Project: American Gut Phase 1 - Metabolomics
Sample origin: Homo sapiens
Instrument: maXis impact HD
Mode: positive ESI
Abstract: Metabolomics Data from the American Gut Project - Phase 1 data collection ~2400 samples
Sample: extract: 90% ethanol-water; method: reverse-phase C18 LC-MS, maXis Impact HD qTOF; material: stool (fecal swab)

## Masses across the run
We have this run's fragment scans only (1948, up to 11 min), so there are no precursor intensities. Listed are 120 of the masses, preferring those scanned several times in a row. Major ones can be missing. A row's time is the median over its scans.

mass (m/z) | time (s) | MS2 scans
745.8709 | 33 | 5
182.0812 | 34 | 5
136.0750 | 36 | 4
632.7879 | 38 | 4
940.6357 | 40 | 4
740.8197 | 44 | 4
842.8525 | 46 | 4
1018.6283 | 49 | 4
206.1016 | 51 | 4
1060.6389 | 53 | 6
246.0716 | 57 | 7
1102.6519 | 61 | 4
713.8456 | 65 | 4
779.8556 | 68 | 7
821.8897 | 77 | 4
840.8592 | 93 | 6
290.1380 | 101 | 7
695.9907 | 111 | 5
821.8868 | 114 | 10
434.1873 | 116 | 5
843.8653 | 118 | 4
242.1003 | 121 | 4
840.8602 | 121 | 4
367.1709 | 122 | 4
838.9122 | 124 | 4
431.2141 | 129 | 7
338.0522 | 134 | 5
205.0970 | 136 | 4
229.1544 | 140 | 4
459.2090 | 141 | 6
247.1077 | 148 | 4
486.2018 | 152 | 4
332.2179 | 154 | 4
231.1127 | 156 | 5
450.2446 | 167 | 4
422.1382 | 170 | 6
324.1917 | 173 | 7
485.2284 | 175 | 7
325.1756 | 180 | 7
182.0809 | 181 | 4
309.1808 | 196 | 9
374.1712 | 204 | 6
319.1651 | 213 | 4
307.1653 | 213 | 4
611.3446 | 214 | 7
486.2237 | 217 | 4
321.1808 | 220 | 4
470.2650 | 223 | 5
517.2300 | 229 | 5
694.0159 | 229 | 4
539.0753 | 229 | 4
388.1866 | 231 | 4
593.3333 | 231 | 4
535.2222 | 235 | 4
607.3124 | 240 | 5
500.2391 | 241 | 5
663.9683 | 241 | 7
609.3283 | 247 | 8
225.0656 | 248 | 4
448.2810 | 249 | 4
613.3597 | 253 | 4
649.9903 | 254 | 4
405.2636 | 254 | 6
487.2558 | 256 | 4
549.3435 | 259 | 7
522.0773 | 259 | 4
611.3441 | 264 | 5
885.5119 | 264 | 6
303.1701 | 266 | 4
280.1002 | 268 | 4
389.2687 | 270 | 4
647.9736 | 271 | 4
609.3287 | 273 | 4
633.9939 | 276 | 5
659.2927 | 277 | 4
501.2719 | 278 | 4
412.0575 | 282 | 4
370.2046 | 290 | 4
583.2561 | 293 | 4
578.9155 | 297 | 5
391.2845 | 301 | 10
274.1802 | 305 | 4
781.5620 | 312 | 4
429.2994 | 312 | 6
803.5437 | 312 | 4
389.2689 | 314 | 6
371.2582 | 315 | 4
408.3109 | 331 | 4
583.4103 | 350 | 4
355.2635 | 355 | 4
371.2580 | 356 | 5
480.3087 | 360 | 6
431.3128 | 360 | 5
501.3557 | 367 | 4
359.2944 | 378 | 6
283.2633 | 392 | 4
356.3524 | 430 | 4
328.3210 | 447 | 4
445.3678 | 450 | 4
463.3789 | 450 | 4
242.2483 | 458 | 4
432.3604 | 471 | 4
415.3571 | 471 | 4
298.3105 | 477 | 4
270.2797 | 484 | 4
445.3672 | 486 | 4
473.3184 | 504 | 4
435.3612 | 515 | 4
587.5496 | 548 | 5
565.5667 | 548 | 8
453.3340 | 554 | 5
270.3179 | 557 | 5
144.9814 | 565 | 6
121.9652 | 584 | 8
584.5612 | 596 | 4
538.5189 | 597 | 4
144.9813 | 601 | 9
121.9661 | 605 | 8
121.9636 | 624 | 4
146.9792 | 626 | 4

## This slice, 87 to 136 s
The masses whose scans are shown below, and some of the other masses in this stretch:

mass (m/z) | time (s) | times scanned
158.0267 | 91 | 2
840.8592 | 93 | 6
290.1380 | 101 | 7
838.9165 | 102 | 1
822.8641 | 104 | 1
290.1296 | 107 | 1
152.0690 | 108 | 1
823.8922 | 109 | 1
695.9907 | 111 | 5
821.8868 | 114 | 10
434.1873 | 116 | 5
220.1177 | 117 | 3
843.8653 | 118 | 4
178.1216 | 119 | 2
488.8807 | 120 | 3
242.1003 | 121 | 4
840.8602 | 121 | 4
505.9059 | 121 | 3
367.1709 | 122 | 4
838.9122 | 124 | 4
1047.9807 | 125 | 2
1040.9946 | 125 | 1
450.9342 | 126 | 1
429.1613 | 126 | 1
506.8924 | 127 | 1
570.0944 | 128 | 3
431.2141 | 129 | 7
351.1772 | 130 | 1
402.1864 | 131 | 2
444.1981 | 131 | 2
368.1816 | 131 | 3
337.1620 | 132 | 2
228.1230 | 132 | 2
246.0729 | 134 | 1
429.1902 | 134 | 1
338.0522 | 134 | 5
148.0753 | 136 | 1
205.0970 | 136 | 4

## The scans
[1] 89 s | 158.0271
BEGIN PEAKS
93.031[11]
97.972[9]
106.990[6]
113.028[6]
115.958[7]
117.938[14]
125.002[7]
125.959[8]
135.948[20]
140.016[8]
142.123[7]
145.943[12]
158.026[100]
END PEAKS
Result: Tentative composition C6H8NO2S+. The call may need more than this one scan.

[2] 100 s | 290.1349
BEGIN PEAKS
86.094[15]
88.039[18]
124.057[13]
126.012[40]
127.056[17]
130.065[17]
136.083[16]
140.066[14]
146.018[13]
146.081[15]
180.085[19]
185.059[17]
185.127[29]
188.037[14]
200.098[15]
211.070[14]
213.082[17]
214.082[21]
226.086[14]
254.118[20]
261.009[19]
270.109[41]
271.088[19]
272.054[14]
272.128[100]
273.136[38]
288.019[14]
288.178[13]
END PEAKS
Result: Low-mass fragments fit 146.081 C6H12NO3+, 88.039 C3H6NO2+.

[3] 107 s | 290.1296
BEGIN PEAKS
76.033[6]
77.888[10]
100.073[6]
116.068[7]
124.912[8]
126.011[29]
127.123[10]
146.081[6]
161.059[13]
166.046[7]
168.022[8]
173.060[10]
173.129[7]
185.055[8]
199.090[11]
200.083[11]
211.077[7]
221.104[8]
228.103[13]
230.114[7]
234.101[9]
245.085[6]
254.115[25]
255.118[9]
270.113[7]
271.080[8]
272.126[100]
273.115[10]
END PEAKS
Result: Low-mass fragments fit 127.123 C7H15N2+.

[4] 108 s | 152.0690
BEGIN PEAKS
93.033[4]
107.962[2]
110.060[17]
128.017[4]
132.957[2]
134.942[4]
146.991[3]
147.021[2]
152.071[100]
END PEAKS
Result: C8H10NO2+; most likely C8H9NO2 as [M+H]+. No structure assigned.
Assigned peaks: 93.033: C6H5O+ (C2H5NO lost) | 110.060: C6H8NO+ (C2H2O lost) | 152.071: C8H10NO2+ (precursor)

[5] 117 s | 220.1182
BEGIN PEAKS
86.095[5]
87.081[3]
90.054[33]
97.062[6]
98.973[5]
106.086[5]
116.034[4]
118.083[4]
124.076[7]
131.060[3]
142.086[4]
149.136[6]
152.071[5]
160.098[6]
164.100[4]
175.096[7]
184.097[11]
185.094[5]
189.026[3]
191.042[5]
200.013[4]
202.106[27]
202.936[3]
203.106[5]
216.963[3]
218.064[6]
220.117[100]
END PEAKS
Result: Composition C9H18NO5+; not identified further.

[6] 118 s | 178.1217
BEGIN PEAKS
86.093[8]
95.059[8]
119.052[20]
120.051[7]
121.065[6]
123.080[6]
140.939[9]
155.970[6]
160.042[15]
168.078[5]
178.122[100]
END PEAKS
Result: Tentative composition C11H16NO+. This scan alone may not settle the call.

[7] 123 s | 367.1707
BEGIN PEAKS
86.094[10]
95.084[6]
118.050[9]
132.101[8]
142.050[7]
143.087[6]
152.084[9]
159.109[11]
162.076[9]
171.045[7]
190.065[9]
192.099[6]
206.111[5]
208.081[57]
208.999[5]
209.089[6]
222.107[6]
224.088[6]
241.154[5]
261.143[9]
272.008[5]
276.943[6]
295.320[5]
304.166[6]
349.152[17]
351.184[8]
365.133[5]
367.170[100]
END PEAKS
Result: Low-mass fragments fit 142.050 C6H8NO3+, 132.101 C6H14NO2+, 118.050 C4H8NO3+.

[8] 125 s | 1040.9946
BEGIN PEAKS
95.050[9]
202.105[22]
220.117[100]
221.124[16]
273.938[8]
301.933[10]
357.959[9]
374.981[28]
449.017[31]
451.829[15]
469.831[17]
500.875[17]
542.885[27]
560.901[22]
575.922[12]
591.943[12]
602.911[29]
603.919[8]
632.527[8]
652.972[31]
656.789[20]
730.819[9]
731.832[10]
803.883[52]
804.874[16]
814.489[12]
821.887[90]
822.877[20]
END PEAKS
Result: Tentative composition C68H130NO5+.

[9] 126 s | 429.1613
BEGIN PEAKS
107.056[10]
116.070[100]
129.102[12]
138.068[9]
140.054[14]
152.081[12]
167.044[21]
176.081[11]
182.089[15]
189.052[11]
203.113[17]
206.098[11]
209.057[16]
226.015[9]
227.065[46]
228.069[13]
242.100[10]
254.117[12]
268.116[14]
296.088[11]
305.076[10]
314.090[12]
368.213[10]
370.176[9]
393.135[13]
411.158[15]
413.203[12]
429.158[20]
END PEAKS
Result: Low-mass fragments fit 152.081 C7H10N3O+, 129.102 C6H13N2O+, 116.070 C5H10NO2+.

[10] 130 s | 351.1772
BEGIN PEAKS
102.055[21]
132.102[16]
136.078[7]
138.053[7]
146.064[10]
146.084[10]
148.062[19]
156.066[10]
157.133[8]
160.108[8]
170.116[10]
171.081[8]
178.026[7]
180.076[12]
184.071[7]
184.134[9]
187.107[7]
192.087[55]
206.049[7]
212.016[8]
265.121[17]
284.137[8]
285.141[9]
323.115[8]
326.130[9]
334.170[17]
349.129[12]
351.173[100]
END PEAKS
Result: Tentative composition C14H27N2O8+. This scan alone may not settle the call.

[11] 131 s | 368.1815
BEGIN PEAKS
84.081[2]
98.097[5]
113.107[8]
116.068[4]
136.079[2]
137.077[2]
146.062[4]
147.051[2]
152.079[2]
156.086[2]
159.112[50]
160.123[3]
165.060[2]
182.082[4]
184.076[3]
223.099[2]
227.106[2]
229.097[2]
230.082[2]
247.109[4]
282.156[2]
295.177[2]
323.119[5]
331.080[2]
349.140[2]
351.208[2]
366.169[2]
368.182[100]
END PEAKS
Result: Tentative composition C17H26N3O6+.
Structure candidates for C17H25N3O6 [M+H]+, most likely first: Ser-Val-Tyr, CC(C)C(NC(=O)C(N)CO)C(=O)NC(Cc1ccc(O)cc1)C(=O)O 38% | Val-Ser-Tyr, CC(C)C(N)C(=O)NC(CO)C(=O)NC(Cc1ccc(O)cc1)C(=O)O 5% | not listed 57%
Assigned peaks: 98.097: C6H12N+ | 113.107: C6H13N2+ | 159.112: C7H15N2O2+ | 227.106: C15H15O2+ | 368.182: C17H26N3O6+ (precursor)

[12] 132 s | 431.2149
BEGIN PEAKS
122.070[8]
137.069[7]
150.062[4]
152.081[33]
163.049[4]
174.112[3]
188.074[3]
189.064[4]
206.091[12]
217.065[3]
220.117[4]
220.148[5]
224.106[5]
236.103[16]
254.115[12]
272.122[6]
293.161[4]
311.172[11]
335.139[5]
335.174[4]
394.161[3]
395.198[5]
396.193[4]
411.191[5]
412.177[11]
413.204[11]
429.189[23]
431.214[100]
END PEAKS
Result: Tentative composition C18H31N4O8+. This scan alone may not settle the call.

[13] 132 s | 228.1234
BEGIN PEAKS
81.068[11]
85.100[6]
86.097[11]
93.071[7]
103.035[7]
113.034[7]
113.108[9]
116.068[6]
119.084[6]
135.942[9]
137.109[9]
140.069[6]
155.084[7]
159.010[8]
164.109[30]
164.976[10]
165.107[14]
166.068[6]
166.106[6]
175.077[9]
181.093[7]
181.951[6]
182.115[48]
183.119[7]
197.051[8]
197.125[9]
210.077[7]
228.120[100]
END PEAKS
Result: Unknown.

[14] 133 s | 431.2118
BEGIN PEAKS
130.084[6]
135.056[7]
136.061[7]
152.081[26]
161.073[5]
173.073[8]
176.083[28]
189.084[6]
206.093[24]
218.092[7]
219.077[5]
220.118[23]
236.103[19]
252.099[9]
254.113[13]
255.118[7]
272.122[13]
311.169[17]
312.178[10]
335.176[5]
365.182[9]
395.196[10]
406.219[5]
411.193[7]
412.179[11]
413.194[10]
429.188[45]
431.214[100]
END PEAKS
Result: Tentative composition C18H31N4O8+. This scan alone may not settle the call.
Assigned peaks: 152.081: C7H10N3O+ | 176.083: C11H12O2+• | 218.092: C11H12N3O2+ | 220.118: C9H18NO5+ | 236.103: C11H14N3O3+ (C7H17NO5 lost) | 252.099: C13H16O5+• | 254.113: C11H16N3O4+ (C7H15NO4 lost) | 255.118: C8H19N2O7+ (C10H12N2O lost) | 272.122: C11H18N3O5+ (C7H13NO3 lost) | 311.169: C13H27O8+ (C5H4N4 lost) | 365.182: C17H25N4O5+ | 431.214: C18H31N4O8+ (precursor)

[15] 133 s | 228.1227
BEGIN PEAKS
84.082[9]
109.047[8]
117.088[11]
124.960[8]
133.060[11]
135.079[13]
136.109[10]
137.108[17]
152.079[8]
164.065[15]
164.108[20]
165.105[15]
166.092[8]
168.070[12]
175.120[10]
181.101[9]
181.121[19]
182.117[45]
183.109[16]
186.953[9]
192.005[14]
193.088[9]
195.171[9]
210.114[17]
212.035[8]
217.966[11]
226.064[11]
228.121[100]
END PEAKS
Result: Composition C11H18NO4+; not identified further.

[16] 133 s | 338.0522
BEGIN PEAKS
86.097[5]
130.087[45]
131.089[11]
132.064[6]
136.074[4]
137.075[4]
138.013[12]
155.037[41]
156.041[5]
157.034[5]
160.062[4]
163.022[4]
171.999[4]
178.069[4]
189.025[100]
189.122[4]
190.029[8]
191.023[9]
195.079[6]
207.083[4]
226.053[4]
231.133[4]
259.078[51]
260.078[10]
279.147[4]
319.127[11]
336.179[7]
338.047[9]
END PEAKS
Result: Tentatively famotidine, NC(N)=Nc1nc(CSCCC(N)=NS(N)(=O)=O)cs1 (C8H15N7O2S3, [M+H]+). This scan alone may not settle the call.
Structure candidates for C8H15N7O2S3 [M+H]+, most likely first: famotidine, NC(N)=Nc1nc(CSCCC(N)=NS(N)(=O)=O)cs1 54% | NOS(=O)N=C(N)CCSCc1csc(N=C(N)N)n1 3% | not listed 43%
Assigned peaks: 160.062: C7H6N5+ | 171.999: C5H6N3S2+ (C3H10N4O2S lost) | 189.025: C5H9N4S2+ (C3H7N3O2S lost) | 259.078: C8H15N6S2+ (HNO2S lost) | 338.047: C8H16N7O2S3+ (precursor)

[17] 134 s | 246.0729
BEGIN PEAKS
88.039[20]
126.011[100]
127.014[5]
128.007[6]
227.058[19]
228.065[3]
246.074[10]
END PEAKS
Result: Probably not a sample metabolite as such: iron adduct ion, FeC10H22OS+.

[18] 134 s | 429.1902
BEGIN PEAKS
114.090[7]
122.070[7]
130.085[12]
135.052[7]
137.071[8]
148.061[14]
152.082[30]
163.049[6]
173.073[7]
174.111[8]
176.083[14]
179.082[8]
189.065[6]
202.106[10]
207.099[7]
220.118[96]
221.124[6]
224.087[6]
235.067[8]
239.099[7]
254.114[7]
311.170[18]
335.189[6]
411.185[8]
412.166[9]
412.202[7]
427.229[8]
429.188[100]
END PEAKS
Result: Low-mass fragments fit 148.061 C6H6N5+, 137.071 C7H9N2O+.

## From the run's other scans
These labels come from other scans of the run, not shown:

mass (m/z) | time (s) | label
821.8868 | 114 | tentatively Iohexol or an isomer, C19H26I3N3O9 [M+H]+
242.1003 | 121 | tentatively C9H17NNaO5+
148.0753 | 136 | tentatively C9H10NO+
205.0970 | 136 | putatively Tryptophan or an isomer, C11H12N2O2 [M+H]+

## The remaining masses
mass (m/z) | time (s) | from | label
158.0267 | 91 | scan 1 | tentatively C6H8NO2S+
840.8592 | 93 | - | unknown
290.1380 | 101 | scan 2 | unknown
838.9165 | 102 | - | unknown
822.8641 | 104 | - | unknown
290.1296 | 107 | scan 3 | unknown
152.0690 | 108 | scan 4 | probably C8H9NO2 [M+H]+
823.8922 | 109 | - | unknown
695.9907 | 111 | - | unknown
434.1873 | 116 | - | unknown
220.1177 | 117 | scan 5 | probably C9H18NO5+
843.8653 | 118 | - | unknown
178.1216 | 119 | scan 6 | tentatively C11H16NO+
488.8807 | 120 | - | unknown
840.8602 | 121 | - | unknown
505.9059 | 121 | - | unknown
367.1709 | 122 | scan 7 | unknown
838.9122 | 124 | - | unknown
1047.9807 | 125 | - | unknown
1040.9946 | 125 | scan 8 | tentatively C68H130NO5+
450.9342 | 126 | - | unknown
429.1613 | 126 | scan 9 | unknown
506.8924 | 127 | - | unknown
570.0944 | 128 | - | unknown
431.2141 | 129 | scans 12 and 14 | tentatively C18H31N4O8+
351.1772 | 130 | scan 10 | tentatively C14H27N2O8+
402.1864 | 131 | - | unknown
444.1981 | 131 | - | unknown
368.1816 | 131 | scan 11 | tentatively C17H26N3O6+
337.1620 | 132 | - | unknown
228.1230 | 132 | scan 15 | probably C11H18NO4+
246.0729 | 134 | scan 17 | probably an iron adduct ion
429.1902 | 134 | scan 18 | unknown
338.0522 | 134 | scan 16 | tentatively famotidine, C8H15N7O2S3 [M+H]+